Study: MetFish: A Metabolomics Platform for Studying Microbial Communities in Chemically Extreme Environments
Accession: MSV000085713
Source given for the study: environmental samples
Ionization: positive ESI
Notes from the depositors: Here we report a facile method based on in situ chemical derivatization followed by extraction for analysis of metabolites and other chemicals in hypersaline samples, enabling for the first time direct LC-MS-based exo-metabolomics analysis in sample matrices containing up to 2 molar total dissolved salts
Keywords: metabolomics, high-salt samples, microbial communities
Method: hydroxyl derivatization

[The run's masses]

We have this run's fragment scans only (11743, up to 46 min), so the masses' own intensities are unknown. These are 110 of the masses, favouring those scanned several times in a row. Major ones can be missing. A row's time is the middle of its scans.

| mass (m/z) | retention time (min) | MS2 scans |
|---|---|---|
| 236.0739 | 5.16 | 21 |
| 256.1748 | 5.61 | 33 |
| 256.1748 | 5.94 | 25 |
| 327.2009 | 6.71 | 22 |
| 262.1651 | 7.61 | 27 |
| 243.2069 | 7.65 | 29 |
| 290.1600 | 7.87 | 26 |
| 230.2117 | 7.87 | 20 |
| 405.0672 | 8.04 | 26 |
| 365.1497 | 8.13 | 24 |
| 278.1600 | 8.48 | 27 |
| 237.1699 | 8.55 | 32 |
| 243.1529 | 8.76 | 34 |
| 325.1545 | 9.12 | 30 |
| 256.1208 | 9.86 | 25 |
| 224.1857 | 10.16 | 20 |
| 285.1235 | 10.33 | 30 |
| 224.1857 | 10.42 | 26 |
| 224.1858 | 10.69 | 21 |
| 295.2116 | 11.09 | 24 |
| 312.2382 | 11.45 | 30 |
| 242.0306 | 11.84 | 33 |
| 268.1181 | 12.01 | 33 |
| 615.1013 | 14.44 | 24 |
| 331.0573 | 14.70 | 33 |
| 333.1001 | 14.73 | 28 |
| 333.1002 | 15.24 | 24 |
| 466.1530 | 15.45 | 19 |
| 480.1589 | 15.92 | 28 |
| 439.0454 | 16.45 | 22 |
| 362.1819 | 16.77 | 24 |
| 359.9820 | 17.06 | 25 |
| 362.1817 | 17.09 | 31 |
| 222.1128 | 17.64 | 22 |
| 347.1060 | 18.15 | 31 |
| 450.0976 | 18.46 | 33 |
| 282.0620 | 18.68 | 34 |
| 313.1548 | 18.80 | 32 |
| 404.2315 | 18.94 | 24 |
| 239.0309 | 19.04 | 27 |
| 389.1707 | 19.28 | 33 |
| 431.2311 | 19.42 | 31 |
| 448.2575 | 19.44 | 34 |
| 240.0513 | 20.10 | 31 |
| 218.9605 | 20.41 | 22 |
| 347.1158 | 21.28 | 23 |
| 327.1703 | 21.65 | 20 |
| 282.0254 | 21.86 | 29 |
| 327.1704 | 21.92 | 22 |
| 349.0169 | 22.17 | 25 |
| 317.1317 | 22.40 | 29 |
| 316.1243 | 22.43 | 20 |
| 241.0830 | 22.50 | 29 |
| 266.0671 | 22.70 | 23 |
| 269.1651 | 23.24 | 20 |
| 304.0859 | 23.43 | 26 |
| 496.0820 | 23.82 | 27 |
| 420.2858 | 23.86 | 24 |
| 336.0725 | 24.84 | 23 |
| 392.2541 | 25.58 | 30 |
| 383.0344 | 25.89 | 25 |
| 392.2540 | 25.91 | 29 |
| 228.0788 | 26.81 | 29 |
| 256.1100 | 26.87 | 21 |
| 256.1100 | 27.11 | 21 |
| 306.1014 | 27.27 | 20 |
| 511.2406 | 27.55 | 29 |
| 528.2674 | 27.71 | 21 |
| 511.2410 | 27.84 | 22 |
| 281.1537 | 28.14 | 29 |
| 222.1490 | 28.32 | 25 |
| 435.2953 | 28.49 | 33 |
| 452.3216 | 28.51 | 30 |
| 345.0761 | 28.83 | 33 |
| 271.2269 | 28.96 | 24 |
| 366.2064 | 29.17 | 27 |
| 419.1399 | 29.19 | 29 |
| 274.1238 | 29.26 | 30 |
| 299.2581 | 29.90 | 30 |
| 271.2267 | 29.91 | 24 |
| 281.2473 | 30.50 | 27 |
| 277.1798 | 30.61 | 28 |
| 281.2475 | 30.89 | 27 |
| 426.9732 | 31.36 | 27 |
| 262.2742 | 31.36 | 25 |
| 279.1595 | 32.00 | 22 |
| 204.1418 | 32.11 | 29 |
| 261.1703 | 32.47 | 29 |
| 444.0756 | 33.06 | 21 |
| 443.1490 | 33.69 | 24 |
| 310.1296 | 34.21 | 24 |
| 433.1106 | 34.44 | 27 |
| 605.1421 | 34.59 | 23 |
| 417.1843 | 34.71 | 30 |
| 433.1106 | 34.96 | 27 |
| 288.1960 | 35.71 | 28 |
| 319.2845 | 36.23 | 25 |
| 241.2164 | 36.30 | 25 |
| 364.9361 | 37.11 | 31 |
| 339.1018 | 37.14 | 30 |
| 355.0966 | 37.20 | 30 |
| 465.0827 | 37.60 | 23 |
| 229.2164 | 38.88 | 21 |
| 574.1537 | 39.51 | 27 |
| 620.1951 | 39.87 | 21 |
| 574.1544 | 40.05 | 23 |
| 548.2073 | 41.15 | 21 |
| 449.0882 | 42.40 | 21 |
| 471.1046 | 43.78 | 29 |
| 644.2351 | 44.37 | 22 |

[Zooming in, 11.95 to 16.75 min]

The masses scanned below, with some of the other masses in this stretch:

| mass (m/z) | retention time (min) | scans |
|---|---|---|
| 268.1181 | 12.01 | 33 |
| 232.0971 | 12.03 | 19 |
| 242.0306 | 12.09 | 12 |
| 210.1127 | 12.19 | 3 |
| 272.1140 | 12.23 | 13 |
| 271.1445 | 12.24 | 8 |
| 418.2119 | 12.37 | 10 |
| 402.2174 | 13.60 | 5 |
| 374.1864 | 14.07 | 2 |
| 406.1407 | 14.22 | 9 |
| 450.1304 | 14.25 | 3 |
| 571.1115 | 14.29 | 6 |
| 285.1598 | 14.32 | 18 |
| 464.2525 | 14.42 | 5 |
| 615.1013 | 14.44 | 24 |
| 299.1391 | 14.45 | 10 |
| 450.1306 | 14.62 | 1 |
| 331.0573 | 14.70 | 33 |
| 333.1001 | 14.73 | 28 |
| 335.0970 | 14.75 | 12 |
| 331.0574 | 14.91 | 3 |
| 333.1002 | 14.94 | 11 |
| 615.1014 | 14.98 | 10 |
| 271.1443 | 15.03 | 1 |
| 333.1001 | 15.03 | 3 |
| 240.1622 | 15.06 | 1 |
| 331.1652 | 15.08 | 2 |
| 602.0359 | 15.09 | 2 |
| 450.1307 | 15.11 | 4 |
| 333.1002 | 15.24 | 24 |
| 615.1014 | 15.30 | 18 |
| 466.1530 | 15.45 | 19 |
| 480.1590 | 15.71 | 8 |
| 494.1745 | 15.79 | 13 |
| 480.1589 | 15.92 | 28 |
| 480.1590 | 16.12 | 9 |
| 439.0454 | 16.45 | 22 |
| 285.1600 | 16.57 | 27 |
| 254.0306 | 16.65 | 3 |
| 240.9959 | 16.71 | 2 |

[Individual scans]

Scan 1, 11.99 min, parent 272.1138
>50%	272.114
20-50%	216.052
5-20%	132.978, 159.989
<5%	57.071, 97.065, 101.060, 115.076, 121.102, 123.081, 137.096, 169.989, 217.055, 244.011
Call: Neutral losses: C4H8 to 216.052. Low-mass fragments fit 123.081 C8H11O+, 97.065 C6H9O+, 57.071 C4H9+. Tentative formulas, best first: C12H18NO6+, score 0.33.

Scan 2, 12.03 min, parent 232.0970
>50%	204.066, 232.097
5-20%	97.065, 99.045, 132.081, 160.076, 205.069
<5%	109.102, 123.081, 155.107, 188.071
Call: Neutral losses: C2H4 to 204.066. Likely formula C13H13NO3 ([M+H]+, ion C13H14NO3+). (p = 0.85)

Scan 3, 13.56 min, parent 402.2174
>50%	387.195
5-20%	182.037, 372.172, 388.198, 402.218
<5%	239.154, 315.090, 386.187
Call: Tentative formulas, best first: C25H28N3O2+, score 0.77. If right, neutral C25H27N3O2, [M+H]+.

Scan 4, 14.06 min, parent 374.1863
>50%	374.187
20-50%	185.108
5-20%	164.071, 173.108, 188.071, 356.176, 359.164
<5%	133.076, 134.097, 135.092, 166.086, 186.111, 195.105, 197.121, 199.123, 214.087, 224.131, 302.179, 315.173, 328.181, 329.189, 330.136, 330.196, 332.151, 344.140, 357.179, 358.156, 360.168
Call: Likely formula C23H23N3O2 ([M+H]+, ion C23H24N3O2+). (p = 0.77)

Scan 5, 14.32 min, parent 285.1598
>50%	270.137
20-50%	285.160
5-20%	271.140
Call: Likely formula C17H20N2O2 ([M+H]+, ion C17H21N2O2+). (p = 0.75)

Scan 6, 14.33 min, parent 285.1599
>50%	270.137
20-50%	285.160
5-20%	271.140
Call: Likely formula C17H20N2O2 ([M+H]+, ion C17H21N2O2+). (p = 0.75)

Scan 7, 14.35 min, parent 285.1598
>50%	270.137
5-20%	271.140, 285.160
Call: Likely formula C17H20N2O2 ([M+H]+, ion C17H21N2O2+). (p = 0.75)

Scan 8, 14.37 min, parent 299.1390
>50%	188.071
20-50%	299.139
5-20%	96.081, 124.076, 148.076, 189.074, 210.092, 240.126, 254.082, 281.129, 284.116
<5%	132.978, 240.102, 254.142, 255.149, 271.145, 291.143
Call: Peaks explained: 188.071 C11H10NO2+, 124.076 C7H10NO+. Likely formula C17H18N2O3 ([M+H]+, ion C17H19N2O3+). (p = 0.75)

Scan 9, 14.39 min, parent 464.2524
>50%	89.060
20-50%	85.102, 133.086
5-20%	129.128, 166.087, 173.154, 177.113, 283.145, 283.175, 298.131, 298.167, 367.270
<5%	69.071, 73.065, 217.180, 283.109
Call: [M+NH4]+ of C18H38O10S; a weak lead is CCCCCCOCCOCCOCCOCCOCCOCCOS(=O)(=O)O or something close to it. (p = 0.52). Likely class: Organic sulfuric acids and derivatives.
Structure candidates for C18H38O10S [M+NH4]+, most likely first: CCCCCCOCCOCCOCCOCCOCCOCCOS(=O)(=O)O 0.39; not listed 0.61

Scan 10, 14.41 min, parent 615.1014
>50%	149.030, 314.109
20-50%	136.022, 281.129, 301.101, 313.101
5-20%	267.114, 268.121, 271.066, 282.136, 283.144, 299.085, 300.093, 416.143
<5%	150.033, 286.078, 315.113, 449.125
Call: Formula C25H17F3N8O6S ([M+H]+), rings plus double bonds: 20. No structure assigned.

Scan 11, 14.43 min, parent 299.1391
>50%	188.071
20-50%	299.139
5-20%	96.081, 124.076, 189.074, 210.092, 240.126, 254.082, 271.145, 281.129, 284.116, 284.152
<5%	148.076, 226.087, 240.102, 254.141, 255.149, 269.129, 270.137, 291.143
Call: Likely formula C17H18N2O3 ([M+H]+, ion C17H19N2O3+). (p = 0.75)

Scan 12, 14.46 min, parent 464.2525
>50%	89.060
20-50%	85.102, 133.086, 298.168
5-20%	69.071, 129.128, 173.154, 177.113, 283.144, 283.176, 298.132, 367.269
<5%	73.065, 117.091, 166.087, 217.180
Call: Fragment formulas: 133.086 C6H13O3+, 89.060 C4H9O2+, 85.102 C6H13+. The ion is C18H42NO10S+. (p = 0.96) Likely class: Organic sulfuric acids and derivatives.

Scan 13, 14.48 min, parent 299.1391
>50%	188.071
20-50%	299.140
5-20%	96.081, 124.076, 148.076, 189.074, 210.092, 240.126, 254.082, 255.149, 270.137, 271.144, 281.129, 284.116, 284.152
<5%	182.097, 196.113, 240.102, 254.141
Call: Fragment formulas: 281.129 C17H17N2O2+, 254.082 C15H12NO3+, 188.071 C11H10NO2+, 124.076 C7H10NO+. Likely formula C17H18N2O3 ([M+H]+, ion C17H19N2O3+). (p = 0.75)

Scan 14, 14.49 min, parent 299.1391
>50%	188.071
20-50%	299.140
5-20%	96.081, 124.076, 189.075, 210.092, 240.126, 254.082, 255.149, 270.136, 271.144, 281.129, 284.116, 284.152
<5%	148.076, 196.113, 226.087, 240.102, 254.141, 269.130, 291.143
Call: Likely formula C17H18N2O3 ([M+H]+, ion C17H19N2O3+). (p = 0.75)

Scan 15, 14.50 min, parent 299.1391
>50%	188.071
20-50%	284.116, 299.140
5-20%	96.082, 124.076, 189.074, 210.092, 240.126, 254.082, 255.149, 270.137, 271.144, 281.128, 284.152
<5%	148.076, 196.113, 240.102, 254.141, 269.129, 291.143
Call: Fragment formulas: 254.082 C15H12NO3+, 210.092 C14H12NO+, 188.071 C11H10NO2+, 124.076 C7H10NO+, 96.082 C6H10N+. Likely formula C17H18N2O3 ([M+H]+, ion C17H19N2O3+). (p = 0.74)

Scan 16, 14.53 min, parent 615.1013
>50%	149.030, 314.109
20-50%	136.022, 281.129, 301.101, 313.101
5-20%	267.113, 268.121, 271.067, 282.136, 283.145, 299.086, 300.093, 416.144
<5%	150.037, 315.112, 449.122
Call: Assigned product ions: 416.144 C22H16F2N7+, 282.136 C15H16N5O+. Formula only (level 4): C25H17F3N8O6S, [M+H]+.

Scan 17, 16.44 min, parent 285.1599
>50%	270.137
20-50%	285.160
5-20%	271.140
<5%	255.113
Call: Likely formula C17H20N2O2 ([M+H]+, ion C17H21N2O2+). (p = 0.76)

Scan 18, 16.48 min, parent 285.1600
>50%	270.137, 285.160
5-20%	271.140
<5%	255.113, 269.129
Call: Likely formula C17H20N2O2 ([M+H]+, ion C17H21N2O2+). (p = 0.76)

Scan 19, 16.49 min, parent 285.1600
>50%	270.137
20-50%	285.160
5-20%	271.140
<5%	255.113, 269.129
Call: Likely formula C17H20N2O2 ([M+H]+, ion C17H21N2O2+). (p = 0.76)

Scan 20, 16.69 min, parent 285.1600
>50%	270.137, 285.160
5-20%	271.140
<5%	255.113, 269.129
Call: Likely formula C17H20N2O2 ([M+H]+, ion C17H21N2O2+). (p = 0.76)

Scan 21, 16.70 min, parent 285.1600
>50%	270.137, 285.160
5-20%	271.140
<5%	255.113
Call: Likely formula C17H20N2O2 ([M+H]+, ion C17H21N2O2+). (p = 0.76)

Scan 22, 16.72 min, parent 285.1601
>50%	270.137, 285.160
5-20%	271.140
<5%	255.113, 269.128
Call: Likely formula C17H20N2O2 ([M+H]+, ion C17H21N2O2+). (p = 0.76)

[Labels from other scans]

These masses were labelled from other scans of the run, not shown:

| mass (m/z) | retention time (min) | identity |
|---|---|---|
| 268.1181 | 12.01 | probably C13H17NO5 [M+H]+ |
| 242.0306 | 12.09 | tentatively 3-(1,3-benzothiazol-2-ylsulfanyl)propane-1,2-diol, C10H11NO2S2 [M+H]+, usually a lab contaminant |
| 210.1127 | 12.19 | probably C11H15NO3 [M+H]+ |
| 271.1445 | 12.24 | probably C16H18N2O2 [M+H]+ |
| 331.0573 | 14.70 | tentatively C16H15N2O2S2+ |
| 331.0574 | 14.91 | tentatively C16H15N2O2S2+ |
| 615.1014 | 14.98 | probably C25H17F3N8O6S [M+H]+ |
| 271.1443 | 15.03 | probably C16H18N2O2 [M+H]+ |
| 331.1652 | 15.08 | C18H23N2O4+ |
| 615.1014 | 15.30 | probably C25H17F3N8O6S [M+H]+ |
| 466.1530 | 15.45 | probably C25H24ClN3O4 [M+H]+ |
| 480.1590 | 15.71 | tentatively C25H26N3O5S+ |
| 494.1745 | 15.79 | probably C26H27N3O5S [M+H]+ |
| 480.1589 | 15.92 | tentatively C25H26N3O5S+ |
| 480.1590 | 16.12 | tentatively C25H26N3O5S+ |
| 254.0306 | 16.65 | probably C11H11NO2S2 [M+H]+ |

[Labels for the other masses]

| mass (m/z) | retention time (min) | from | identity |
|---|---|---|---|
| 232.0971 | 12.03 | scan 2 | probably C13H13NO3 [M+H]+ |
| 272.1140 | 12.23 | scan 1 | not assigned |
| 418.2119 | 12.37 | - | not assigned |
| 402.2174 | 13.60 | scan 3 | not assigned |
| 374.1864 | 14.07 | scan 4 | probably C23H23N3O2 [M+H]+ |
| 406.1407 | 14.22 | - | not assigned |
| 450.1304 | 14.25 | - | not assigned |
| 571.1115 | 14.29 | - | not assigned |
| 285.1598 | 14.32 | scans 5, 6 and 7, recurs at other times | probably C17H20N2O2 [M+H]+ (perhaps background, or a peak's tail) |
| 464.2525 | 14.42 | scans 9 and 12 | tentatively CCCCCCOCCOCCOCCOCCOCCOCCOS(=O)(=O)O or an isomer, C18H38O10S [M+NH4]+, usually a lab contaminant |
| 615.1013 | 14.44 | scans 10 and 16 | probably C25H17F3N8O6S [M+H]+ |
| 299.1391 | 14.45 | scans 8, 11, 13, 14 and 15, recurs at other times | probably C17H18N2O3 [M+H]+ (perhaps background, or a peak's tail) |
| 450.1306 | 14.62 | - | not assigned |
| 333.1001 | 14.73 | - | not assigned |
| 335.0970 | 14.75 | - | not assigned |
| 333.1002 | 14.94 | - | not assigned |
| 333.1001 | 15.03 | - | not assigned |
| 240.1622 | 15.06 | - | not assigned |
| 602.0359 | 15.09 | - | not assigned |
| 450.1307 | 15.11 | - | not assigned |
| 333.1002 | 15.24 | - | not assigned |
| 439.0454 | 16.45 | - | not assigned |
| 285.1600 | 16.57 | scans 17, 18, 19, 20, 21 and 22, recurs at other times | probably C17H20N2O2 [M+H]+ (perhaps background, or a peak's tail) |
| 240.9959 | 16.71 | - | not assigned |